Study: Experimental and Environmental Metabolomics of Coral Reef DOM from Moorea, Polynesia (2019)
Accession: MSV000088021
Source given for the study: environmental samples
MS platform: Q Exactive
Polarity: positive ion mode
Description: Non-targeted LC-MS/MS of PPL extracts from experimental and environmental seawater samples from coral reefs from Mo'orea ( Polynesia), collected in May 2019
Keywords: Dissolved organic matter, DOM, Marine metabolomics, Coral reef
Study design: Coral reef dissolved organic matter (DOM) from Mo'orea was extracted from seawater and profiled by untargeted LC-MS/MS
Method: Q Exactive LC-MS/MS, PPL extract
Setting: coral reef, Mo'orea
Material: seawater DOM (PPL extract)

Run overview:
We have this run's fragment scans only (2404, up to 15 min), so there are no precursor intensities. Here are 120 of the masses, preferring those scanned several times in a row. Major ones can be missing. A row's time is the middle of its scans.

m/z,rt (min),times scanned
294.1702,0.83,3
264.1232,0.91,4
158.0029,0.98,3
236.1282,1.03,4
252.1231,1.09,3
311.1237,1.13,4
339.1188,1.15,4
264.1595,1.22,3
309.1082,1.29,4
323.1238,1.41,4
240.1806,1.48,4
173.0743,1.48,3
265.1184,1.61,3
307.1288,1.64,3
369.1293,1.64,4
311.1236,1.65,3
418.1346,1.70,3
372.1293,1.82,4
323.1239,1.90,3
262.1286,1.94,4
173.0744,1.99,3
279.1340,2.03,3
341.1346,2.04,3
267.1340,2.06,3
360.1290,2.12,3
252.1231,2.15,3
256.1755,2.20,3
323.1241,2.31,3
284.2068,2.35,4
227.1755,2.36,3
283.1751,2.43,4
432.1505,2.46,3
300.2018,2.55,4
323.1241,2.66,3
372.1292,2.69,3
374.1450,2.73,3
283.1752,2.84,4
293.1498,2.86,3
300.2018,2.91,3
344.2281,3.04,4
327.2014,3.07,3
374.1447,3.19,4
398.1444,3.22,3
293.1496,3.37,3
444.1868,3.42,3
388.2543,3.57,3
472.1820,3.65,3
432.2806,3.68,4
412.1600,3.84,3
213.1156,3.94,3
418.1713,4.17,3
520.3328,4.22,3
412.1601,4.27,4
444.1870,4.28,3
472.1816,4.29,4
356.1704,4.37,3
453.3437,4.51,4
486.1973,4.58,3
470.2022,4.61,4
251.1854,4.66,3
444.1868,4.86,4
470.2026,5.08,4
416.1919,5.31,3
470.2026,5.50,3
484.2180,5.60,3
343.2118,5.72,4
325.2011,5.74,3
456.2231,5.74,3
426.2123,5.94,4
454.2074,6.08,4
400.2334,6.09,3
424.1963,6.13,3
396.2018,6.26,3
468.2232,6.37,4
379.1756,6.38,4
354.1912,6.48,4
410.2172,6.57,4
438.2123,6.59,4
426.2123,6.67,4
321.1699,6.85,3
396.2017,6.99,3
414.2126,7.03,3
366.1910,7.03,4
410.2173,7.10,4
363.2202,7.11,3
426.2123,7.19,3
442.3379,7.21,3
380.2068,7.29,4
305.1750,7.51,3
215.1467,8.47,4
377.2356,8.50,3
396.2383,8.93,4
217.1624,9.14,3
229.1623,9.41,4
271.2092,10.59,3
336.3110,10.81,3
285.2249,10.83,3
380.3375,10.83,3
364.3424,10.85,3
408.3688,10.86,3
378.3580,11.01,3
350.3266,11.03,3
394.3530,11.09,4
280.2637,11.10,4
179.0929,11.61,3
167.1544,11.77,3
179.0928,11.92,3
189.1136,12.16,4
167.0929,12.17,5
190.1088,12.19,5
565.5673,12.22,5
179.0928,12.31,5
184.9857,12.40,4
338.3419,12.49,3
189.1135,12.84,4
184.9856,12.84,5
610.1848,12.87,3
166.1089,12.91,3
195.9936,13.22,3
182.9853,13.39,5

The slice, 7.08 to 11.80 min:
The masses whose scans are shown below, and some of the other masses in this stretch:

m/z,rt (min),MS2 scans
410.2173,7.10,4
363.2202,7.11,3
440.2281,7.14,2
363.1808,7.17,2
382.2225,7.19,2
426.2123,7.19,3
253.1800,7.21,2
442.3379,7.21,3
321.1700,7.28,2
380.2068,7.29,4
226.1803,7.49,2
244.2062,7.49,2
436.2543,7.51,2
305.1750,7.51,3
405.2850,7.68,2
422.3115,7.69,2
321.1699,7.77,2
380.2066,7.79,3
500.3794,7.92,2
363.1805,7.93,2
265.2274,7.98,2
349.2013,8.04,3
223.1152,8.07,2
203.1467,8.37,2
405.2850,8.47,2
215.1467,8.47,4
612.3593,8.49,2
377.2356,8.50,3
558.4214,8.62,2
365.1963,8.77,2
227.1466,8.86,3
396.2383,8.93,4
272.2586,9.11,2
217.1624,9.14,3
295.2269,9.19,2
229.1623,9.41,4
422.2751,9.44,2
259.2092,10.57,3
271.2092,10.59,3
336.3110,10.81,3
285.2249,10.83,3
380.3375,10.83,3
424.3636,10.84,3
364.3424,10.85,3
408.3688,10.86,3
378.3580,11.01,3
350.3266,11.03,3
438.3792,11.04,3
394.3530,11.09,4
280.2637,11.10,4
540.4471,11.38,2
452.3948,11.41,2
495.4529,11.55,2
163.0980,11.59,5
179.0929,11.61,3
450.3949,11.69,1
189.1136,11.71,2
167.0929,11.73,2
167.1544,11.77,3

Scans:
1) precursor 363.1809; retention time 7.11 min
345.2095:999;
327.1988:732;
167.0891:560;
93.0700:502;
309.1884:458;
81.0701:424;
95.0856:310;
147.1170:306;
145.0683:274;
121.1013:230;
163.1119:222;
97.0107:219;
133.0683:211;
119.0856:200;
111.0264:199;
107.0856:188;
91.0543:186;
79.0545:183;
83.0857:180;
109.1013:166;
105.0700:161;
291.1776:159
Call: Tentative composition C20H27O6+.
Peak assignments:
  163.1119 C11H15O+
  147.1170 C11H15+
  121.1013 C9H13+
  119.0856 C9H11+
  109.1013 C8H13+
  107.0856 C8H11+
  105.0700 C8H9+
  95.0856 C7H11+
  93.0700 C7H9+
  91.0543 C7H7+
  83.0857 C6H11+
  81.0701 C6H9+
  79.0545 C6H7+

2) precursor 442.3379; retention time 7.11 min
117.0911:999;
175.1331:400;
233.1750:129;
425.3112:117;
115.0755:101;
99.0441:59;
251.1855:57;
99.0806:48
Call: [M+NH4]+ of C21H44O8, probably PPG (7), CC(O)COC(C)COC(C)COC(C)COC(C)COC(C)COC(C)CO. Likely class: Organooxygen compounds.
Ranked candidates for C21H44O8 [M+NH4]+:
  0.75 PPG (7), CC(O)COC(C)COC(C)COC(C)COC(C)COC(C)COC(C)CO
  0.04 CC(O)COCC(C)OCC(C)OCC(C)OCC(C)OCC(C)OCC(C)O
  0.21 other
Peak assignments:
  425.3112 C21H45O8+ loss of NH3
  251.1855 C12H27O5+
  233.1750 C12H25O4+
  175.1331 C9H19O3+
  117.0911 C6H13O2+
  115.0755 C6H11O2+
  99.0806 C6H11O+
  99.0441 C5H7O2+

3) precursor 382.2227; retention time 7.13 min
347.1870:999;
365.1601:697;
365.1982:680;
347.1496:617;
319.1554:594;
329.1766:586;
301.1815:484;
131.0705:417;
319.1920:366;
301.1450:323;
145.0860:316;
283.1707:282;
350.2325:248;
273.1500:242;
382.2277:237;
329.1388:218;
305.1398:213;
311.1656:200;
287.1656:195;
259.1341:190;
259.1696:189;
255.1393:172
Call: Ion C20H32NO6+, likely [M+NH4]+ of C20H28O6; structure open.

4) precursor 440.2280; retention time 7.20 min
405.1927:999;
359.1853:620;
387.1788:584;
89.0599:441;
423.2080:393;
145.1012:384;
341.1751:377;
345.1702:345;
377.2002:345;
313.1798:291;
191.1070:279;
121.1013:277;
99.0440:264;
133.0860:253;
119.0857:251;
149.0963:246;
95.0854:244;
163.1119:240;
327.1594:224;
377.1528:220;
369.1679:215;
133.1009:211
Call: Ion C22H34NO8+, likely [M+NH4]+ of C22H30O8; structure open.
Peak assignments:
  359.1853 C21H27O5+
  345.1702 C20H25O5+
  341.1751 C21H25O4+
  327.1594 C20H23O4+
  313.1798 C20H25O3+
  191.1070 C12H15O2+
  163.1119 C11H15O+
  149.0963 C10H13O+
  145.1012 C11H13+
  133.1009 C10H13+
  133.0860 C6H13O3+
  121.1013 C9H13+
  119.0857 C9H11+
  99.0440 C5H7O2+
  95.0854 C7H11+
  89.0599 C4H9O2+

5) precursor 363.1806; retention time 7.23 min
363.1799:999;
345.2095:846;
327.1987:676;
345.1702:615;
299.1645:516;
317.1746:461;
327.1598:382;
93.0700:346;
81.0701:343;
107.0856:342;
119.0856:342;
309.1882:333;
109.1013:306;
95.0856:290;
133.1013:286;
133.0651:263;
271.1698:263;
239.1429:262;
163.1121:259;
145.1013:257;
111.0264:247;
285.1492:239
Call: Ion C20H27O6+, likely [M+H]+ of C20H26O6; structure open.
Peak assignments:
  363.1799 precursor
  345.1702 C20H25O5+ loss of H2O
  327.1598 C20H23O4+ loss of 2 H2O
  317.1746 C19H25O4+ loss of CH2O2
  299.1645 C19H23O3+ loss of CH2O2 + H2O
  285.1492 C18H21O3+ loss of C2H6O3
  271.1698 C18H23O2+ loss of C2H4O4
  239.1429 C17H19O+
  163.1121 C11H15O+
  145.1013 C11H13+
  133.1013 C10H13+
  133.0651 C9H9O+
  119.0856 C9H11+
  109.1013 C8H13+
  107.0856 C8H11+
  95.0856 C7H11+
  93.0700 C7H9+
  81.0701 C6H9+

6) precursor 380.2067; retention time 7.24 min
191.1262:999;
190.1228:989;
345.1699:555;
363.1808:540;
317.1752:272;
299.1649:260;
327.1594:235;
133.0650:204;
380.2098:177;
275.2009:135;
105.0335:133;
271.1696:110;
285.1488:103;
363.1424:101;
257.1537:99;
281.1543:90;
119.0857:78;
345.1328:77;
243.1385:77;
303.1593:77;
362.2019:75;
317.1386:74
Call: Ion formula C20H30NO6+; adduct and structure open.
Peak assignments:
  380.2098 precursor
  363.1808 C20H27O6+ loss of NH3
  345.1699 C20H25O5+ loss of H2O + NH3
  327.1594 C20H23O4+ loss of 2 H2O + NH3
  317.1752 C19H25O4+ loss of CH5NO2
  317.1386 C18H21O5+
  303.1593 C18H23O4+ loss of C2H7NO2
  299.1649 C19H23O3+
  285.1488 C18H21O3+
  281.1543 C19H21O2+
  275.2009 C18H27O2+
  271.1696 C18H23O2+
  257.1537 C17H21O2+
  243.1385 C16H19O2+
  190.1228 C12H16NO+
  133.0650 C9H9O+
  119.0857 C9H11+
  105.0335 C7H5O+

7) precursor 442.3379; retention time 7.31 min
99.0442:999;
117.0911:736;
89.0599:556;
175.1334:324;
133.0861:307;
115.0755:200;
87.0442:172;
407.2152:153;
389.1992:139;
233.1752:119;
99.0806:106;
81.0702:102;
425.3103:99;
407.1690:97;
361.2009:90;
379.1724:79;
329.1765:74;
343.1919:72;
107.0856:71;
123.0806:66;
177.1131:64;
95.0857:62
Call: [M+NH4]+ of C21H44O8; a weak lead is PPG (7), CC(O)COC(C)COC(C)COC(C)COC(C)COC(C)COC(C)CO or something close to it.
Peak assignments:
  425.3103 C21H45O8+ loss of NH3
  233.1752 C12H25O4+
  177.1131 C8H17O4+
  175.1334 C9H19O3+
  133.0861 C6H13O3+
  123.0806 C8H11O+
  117.0911 C6H13O2+
  115.0755 C6H11O2+
  107.0856 C8H11+
  99.0806 C6H11O+
  99.0442 C5H7O2+
  95.0857 C7H11+
  89.0599 C4H9O2+
  87.0442 C4H7O2+
  81.0702 C6H9+

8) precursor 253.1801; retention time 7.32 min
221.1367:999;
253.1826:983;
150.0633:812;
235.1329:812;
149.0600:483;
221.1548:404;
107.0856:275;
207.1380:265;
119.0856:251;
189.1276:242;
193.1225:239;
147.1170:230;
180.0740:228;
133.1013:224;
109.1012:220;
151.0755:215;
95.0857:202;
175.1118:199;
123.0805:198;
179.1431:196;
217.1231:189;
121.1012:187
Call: Mass differences fit CH4O to 221.1548, C2H6O to 207.1380. Fragments with one fitting formula: 151.0755 C9H11O2+, 147.1170 C11H15+, 133.1013 C10H13+, 123.0805 C8H11O+, 121.1012 C9H13+, 119.0856 C9H11+, 109.1012 C8H13+, 107.0856 C8H11+, 95.0857 C7H11+. Formula: undetermined. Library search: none.

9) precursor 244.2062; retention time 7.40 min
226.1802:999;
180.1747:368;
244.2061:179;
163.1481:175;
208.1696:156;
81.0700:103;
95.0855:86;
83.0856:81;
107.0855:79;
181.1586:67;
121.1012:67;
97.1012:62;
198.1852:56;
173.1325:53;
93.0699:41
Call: Tentative composition C17H26N+. A better scan would help confirm this. Much of the strong signal is not assigned to this ion.

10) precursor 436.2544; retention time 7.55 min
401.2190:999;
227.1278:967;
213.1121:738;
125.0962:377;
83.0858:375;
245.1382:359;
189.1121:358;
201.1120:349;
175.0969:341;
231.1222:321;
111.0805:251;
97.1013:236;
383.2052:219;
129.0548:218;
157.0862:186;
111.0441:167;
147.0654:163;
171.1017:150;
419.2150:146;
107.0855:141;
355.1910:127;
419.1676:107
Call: Ion formula C20H38NO9+; adduct and structure open. Likely class: Glycerolipids.
Peak assignments:
  245.1382 C12H21O5+
  231.1222 C11H19O5+
  227.1278 C12H19O4+
  213.1121 C11H17O4+
  201.1120 C10H17O4+
  189.1121 C9H17O4+
  175.0969 C8H15O4+
  171.1017 C9H15O3+
  157.0862 C8H13O3+
  147.0654 C6H11O4+
  129.0548 C6H9O3+
  125.0962 C8H13O+
  111.0805 C7H11O+
  111.0441 C6H7O2+
  107.0855 C8H11+
  97.1013 C7H13+
  83.0858 C6H11+

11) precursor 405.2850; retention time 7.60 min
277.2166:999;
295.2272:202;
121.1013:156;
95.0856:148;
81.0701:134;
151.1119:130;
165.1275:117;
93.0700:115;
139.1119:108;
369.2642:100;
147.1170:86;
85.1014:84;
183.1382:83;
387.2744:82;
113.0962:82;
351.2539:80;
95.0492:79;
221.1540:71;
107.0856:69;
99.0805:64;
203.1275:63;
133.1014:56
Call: A weak lead: MG 18:1;O3, C21H40O7, [M+H]+.
Peak assignments:
  387.2744 C21H39O6+ loss of H2O
  369.2642 C21H37O5+ loss of 2 H2O
  351.2539 C21H35O4+ loss of 3 H2O
  295.2272 C18H31O3+
  277.2166 C18H29O2+
  221.1540 C14H21O2+
  203.1275 C10H19O4+
  183.1382 C11H19O2+
  165.1275 C11H17O+
  151.1119 C10H15O+
  147.1170 C11H15+
  139.1119 C9H15O+
  133.1014 C10H13+
  121.1013 C9H13+
  113.0962 C7H13O+
  107.0856 C8H11+
  99.0805 C6H11O+
  95.0856 C7H11+
  95.0492 C6H7O+
  93.0700 C7H9+
  85.1014 C6H13+
  81.0701 C6H9+

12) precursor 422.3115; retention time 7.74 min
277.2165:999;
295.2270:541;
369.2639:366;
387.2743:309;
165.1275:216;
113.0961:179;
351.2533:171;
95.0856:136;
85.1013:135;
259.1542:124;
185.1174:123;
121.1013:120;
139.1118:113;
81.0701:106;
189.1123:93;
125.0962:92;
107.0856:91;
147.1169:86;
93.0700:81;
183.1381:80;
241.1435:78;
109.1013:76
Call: Comes out with scan 11, and together they fit one molecule, C21H40O7, as [M+H]+ there and [M+NH4]+ here. A weak lead: MG 18:1;O3, C21H40O7, [M+NH4]+.
Peak assignments:
  387.2743 C21H39O6+ loss of H2O + NH3
  369.2639 C21H37O5+ loss of 2 H2O + NH3
  351.2533 C21H35O4+
  295.2270 C18H31O3+
  277.2165 C18H29O2+
  189.1123 C9H17O4+
  185.1174 C10H17O3+
  183.1381 C11H19O2+
  165.1275 C11H17O+
  147.1169 C11H15+
  139.1118 C9H15O+
  125.0962 C8H13O+
  121.1013 C9H13+
  113.0961 C7H13O+
  109.1013 C8H13+
  107.0856 C8H11+
  95.0856 C7H11+
  93.0700 C7H9+
  85.1013 C6H13+
  81.0701 C6H9+

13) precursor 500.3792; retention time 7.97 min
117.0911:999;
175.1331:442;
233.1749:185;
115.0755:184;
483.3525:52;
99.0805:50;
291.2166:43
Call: [M+NH4]+ of C24H50O9, probably PPG (8), CC(O)COC(C)COC(C)COC(C)COC(C)COC(C)COC(C)COC(C)CO. Likely class: Organooxygen compounds.
Ranked candidates for C24H50O9 [M+NH4]+:
  0.77 PPG (8), CC(O)COC(C)COC(C)COC(C)COC(C)COC(C)COC(C)COC(C)CO
  0.05 OCCCOCCCOCCCOCCCOCCCOCCCOCCCOCCCO
  0.04 CC(O)COC(C)COC(C)COC(C)COCC(C)OCC(C)OCC(C)OCC(C)O
  0.14 other
Peak assignments:
  483.3525 C24H51O9+ loss of NH3
  233.1749 C12H25O4+
  175.1331 C9H19O3+
  117.0911 C6H13O2+
  115.0755 C6H11O2+
  99.0805 C6H11O+

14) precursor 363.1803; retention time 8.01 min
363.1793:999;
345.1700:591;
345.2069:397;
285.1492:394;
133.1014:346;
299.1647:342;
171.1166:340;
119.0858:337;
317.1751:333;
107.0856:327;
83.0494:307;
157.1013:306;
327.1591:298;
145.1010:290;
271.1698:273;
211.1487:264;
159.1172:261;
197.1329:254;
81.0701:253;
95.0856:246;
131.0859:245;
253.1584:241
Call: Ion C20H27O6+, likely [M+H]+ of C20H26O6; structure open.
Peak assignments:
  363.1793 precursor
  345.1700 C20H25O5+ loss of H2O
  327.1591 C20H23O4+ loss of 2 H2O
  317.1751 C19H25O4+ loss of CH2O2
  299.1647 C19H23O3+ loss of CH2O2 + H2O
  285.1492 C18H21O3+ loss of C2H6O3
  271.1698 C18H23O2+ loss of C2H4O4
  253.1584 C18H21O+
  211.1487 C16H19+
  197.1329 C15H17+
  171.1166 C13H15+
  159.1172 C12H15+
  157.1013 C12H13+
  145.1010 C11H13+
  133.1014 C10H13+
  131.0859 C10H11+
  119.0858 C9H11+
  107.0856 C8H11+
  95.0856 C7H11+
  83.0494 C5H7O+
  81.0701 C6H9+

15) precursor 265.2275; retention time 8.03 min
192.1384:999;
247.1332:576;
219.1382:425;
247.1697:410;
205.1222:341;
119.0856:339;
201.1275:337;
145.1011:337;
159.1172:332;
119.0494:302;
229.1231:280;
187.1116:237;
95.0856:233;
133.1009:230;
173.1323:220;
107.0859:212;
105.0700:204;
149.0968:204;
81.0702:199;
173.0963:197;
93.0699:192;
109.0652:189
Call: Tentative composition C16H29N2O+. This spectrum alone may not be enough to confirm it.
Peak assignments:
  192.1384 C12H18NO+ loss of C4H11N
  173.1323 C13H17+
  149.0968 C10H13O+
  145.1011 C11H13+
  133.1009 C10H13+
  119.0856 C9H11+
  119.0494 C8H7O+
  109.0652 C7H9O+
  107.0859 C8H11+
  105.0700 C8H9+
  95.0856 C7H11+
  93.0699 C7H9+
  81.0702 C6H9+

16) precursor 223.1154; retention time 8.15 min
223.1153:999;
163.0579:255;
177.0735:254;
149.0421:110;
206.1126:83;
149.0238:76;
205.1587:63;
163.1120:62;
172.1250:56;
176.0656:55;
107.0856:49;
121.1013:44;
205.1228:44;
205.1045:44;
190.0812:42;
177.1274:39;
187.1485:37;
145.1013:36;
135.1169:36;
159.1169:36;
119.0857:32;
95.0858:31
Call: Ion C13H19OS+, likely [M+H]+ of C13H18OS; structure open.
Peak assignments:
  223.1153 precursor
  206.1126 C13H18S+•
  205.1045 C13H17S+ loss of H2O
  190.0812 C12H14S+•
  177.1274 C12H17O+ loss of CH2S
  177.0735 C11H13S+ loss of C2H6O
  176.0656 C11H12S+•
  172.1250 C13H16+•
  163.1120 C11H15O+ loss of C2H4S
  163.0579 C10H11S+ loss of C3H8O
  159.1169 C12H15+ loss of CH4OS
  149.0421 C9H9S+ loss of C4H10O
  145.1013 C11H13+ loss of C2H6OS
  135.1169 C10H15+ loss of C3H4OS
  121.1013 C9H13+
  119.0857 C9H11+
  107.0856 C8H11+
  95.0858 C7H11+

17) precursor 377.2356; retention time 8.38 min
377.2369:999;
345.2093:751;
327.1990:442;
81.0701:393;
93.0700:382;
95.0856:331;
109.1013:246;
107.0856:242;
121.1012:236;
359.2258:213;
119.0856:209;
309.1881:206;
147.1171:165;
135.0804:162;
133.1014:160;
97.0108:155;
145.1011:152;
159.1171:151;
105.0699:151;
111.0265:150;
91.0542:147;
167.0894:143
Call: Mass differences fit H2O to 359.2258, CH4O to 345.2093. Tentative formulas, best first: C19H37O5S+ 0.64. The first would be C19H36O5S as [M+H]+. Assuming C19H37O5S+: assigned ions: 359.2258 C19H35O4S+, 345.2093 C18H33O4S+, 327.1990 C18H31O3S+, 309.1881 C18H29O2S+, 167.0894 C10H15S+, 159.1171 C12H15+, 147.1171 C11H15+, 145.1011 C11H13+, 135.0804 C9H11O+, 133.1014 C10H13+, 121.1012 C9H13+, 119.0856 C9H11+, 111.0265 C6H7S+, 109.1013 C8H13+, 107.0856 C8H11+, 105.0699 C8H9+, 97.0108 C5H5S+, 95.0856 C7H11+, 93.0700 C7H9+, 91.0542 C7H7+, 81.0701 C6H9+. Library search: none.

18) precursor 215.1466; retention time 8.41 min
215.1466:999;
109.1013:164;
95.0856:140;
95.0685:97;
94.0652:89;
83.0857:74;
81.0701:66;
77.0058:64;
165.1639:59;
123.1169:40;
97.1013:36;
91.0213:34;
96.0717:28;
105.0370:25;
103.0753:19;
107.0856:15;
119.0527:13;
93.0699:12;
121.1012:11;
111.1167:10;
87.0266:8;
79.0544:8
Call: Tentative composition C12H23OS+.
Peak assignments:
  215.1466 precursor
  165.1639 C12H21+ loss of H2OS
  123.1169 C9H15+ loss of C3H8OS
  121.1012 C9H13+
  119.0527 C5H11OS+ loss of C7H12
  111.1167 C8H15+
  109.1013 C8H13+
  107.0856 C8H11+
  105.0370 C4H9OS+
  97.1013 C7H13+
  95.0856 C7H11+
  93.0699 C7H9+
  91.0213 C3H7OS+
  87.0266 C4H7S+
  83.0857 C6H11+
  81.0701 C6H9+
  79.0544 C6H7+
  77.0058 C2H5OS+

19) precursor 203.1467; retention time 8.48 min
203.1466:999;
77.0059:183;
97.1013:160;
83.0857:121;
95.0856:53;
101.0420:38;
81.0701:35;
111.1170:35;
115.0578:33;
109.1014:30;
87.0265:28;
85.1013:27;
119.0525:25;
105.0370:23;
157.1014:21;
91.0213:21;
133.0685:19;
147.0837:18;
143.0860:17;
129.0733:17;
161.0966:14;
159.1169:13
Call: Ion C11H23OS+, likely [M+H]+ of C11H22OS; structure open.
Peak assignments:
  203.1466 precursor
  147.0837 C7H15OS+ loss of C4H8
  133.0685 C6H13OS+ loss of C5H10
  129.0733 C7H13S+ loss of C4H10O
  119.0525 C5H11OS+ loss of C6H12
  115.0578 C6H11S+ loss of C5H12O
  111.1170 C8H15+ loss of C3H8OS
  109.1014 C8H13+
  105.0370 C4H9OS+ loss of C7H14
  101.0420 C5H9S+
  97.1013 C7H13+
  95.0856 C7H11+
  91.0213 C3H7OS+
  87.0265 C4H7S+
  85.1013 C6H13+
  83.0857 C6H11+
  81.0701 C6H9+
  77.0059 C2H5OS+

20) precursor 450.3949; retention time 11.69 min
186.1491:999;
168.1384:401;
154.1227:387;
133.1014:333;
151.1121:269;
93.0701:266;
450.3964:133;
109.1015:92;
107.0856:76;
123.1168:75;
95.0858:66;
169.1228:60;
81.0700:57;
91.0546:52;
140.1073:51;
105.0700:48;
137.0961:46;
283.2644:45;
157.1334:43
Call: Ion C28H52NO3+, likely [M+H]+ of C28H51NO3; structure open.
Peak assignments:
  450.3964 precursor
  283.2644 C18H35O2+
  186.1491 C10H20NO2+
  169.1228 C10H17O2+
  168.1384 C10H18NO+
  154.1227 C9H16NO+
  151.1121 C10H15O+
  140.1073 C8H14NO+
  137.0961 C9H13O+
  133.1014 C10H13+
  123.1168 C9H15+
  109.1015 C8H13+
  107.0856 C8H11+
  105.0700 C8H9+
  95.0858 C7H11+
  93.0701 C7H9+
  91.0546 C7H7+
  81.0700 C6H9+

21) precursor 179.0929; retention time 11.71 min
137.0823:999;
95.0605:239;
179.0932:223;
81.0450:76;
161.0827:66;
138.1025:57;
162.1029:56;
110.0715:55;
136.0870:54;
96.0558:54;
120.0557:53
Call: Ion formula C8H11N4O+; adduct and structure open.
Peak assignments:
  179.0932 precursor
  161.0827 C8H9N4+ loss of H2O
  137.0823 C6H9N4+ loss of C2H2O
  136.0870 C7H10N3+ loss of HNCO
  120.0557 C6H6N3+ loss of C2H5NO
  110.0715 C5H8N3+ loss of C3H3NO
  96.0558 C4H6N3+ loss of C4H5NO
  95.0605 C5H7N2+ loss of C3H4N2O
  81.0450 C4H5N2+ loss of C4H6N2O

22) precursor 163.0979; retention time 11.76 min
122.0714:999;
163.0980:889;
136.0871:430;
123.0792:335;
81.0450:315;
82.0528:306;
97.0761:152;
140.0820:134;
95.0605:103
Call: Ion formula C8H11N4+; adduct and structure open.
Peak assignments:
  163.0980 precursor
  136.0871 C7H10N3+ loss of HCN
  123.0792 C6H9N3+•
  122.0714 C6H8N3+ loss of C2H3N
  97.0761 C5H9N2+ loss of C3H2N2
  95.0605 C5H7N2+ loss of C3H4N2
  81.0450 C4H5N2+ loss of C4H6N2

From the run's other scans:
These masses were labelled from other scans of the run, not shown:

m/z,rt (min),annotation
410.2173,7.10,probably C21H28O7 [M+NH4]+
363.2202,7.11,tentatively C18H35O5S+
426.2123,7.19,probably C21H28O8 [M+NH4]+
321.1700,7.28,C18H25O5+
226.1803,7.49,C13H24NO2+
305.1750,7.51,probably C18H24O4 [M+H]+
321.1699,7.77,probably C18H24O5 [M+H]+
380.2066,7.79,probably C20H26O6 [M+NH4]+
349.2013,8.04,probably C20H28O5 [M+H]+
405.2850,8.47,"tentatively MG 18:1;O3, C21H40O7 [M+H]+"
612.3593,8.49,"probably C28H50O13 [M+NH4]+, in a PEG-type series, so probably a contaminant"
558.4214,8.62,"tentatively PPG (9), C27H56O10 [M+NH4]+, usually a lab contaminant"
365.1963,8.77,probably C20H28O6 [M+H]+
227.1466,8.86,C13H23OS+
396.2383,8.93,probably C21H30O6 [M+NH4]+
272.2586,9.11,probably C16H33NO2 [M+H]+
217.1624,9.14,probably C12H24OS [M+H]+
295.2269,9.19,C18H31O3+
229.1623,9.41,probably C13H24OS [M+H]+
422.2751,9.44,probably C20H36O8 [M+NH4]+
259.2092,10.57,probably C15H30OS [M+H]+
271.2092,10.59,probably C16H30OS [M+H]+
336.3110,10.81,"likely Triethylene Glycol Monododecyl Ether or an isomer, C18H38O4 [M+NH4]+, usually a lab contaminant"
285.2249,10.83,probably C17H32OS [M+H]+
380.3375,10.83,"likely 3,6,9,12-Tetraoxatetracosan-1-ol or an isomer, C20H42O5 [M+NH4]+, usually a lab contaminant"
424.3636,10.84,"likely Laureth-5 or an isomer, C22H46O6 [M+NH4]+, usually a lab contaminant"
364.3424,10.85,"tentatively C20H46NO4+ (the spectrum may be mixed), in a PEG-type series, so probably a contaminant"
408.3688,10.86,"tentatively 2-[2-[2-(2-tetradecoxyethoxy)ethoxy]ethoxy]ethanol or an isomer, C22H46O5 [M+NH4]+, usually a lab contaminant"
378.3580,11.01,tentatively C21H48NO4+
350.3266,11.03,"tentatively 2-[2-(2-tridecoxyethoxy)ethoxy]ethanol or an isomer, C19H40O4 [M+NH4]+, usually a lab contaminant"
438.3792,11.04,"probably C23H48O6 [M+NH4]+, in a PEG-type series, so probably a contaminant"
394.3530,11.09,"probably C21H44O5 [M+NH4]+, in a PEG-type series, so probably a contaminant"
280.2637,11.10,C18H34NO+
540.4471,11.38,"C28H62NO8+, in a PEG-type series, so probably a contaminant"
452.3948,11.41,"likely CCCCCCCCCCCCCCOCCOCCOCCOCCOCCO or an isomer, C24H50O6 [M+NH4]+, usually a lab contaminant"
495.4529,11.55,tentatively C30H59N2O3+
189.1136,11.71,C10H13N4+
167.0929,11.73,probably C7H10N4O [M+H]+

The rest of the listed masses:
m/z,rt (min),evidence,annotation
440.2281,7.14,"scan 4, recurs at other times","probably C22H30O8 [M+NH4]+ (perhaps background, or a peak's tail)"
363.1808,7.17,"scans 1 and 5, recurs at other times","probably C20H26O6 [M+H]+ (perhaps background, or a peak's tail)"
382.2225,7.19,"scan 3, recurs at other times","probably C20H28O6 [M+NH4]+ (perhaps background, or a peak's tail)"
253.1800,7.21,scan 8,unknown
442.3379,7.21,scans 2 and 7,"likely PPG (7), C21H44O8 [M+NH4]+, usually a lab contaminant"
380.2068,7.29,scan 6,C20H30NO6+
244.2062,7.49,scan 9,tentatively C17H26N+ (the spectrum may be mixed)
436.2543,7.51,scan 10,C20H38NO9+
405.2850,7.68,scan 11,"tentatively MG 18:1;O3, C21H40O7 [M+H]+"
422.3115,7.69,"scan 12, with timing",probably [M+NH4]+ of the molecule that gives 405.2850 (tentatively MG 18:1;O3)
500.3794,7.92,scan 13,"likely PPG (8), C24H50O9 [M+NH4]+, usually a lab contaminant"
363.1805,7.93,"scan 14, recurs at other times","probably C20H26O6 [M+H]+ (perhaps background, or a peak's tail)"
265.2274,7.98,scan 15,tentatively C16H29N2O+
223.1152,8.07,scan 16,probably C13H18OS [M+H]+
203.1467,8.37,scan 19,probably C11H22OS [M+H]+
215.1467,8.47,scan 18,tentatively C12H23OS+
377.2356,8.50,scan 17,unknown
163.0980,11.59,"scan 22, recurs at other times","C8H11N4+ (perhaps background, or a peak's tail)"
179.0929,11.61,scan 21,C8H11N4O+
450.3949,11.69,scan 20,probably C28H51NO3 [M+H]+
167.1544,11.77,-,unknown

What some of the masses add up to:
- At 7.68 min, 2 masses probably come from one molecule, tentatively MG 18:1;O3 (C21H40O7): 405.2850 [M+H]+ and 422.3115 [M+NH4]+.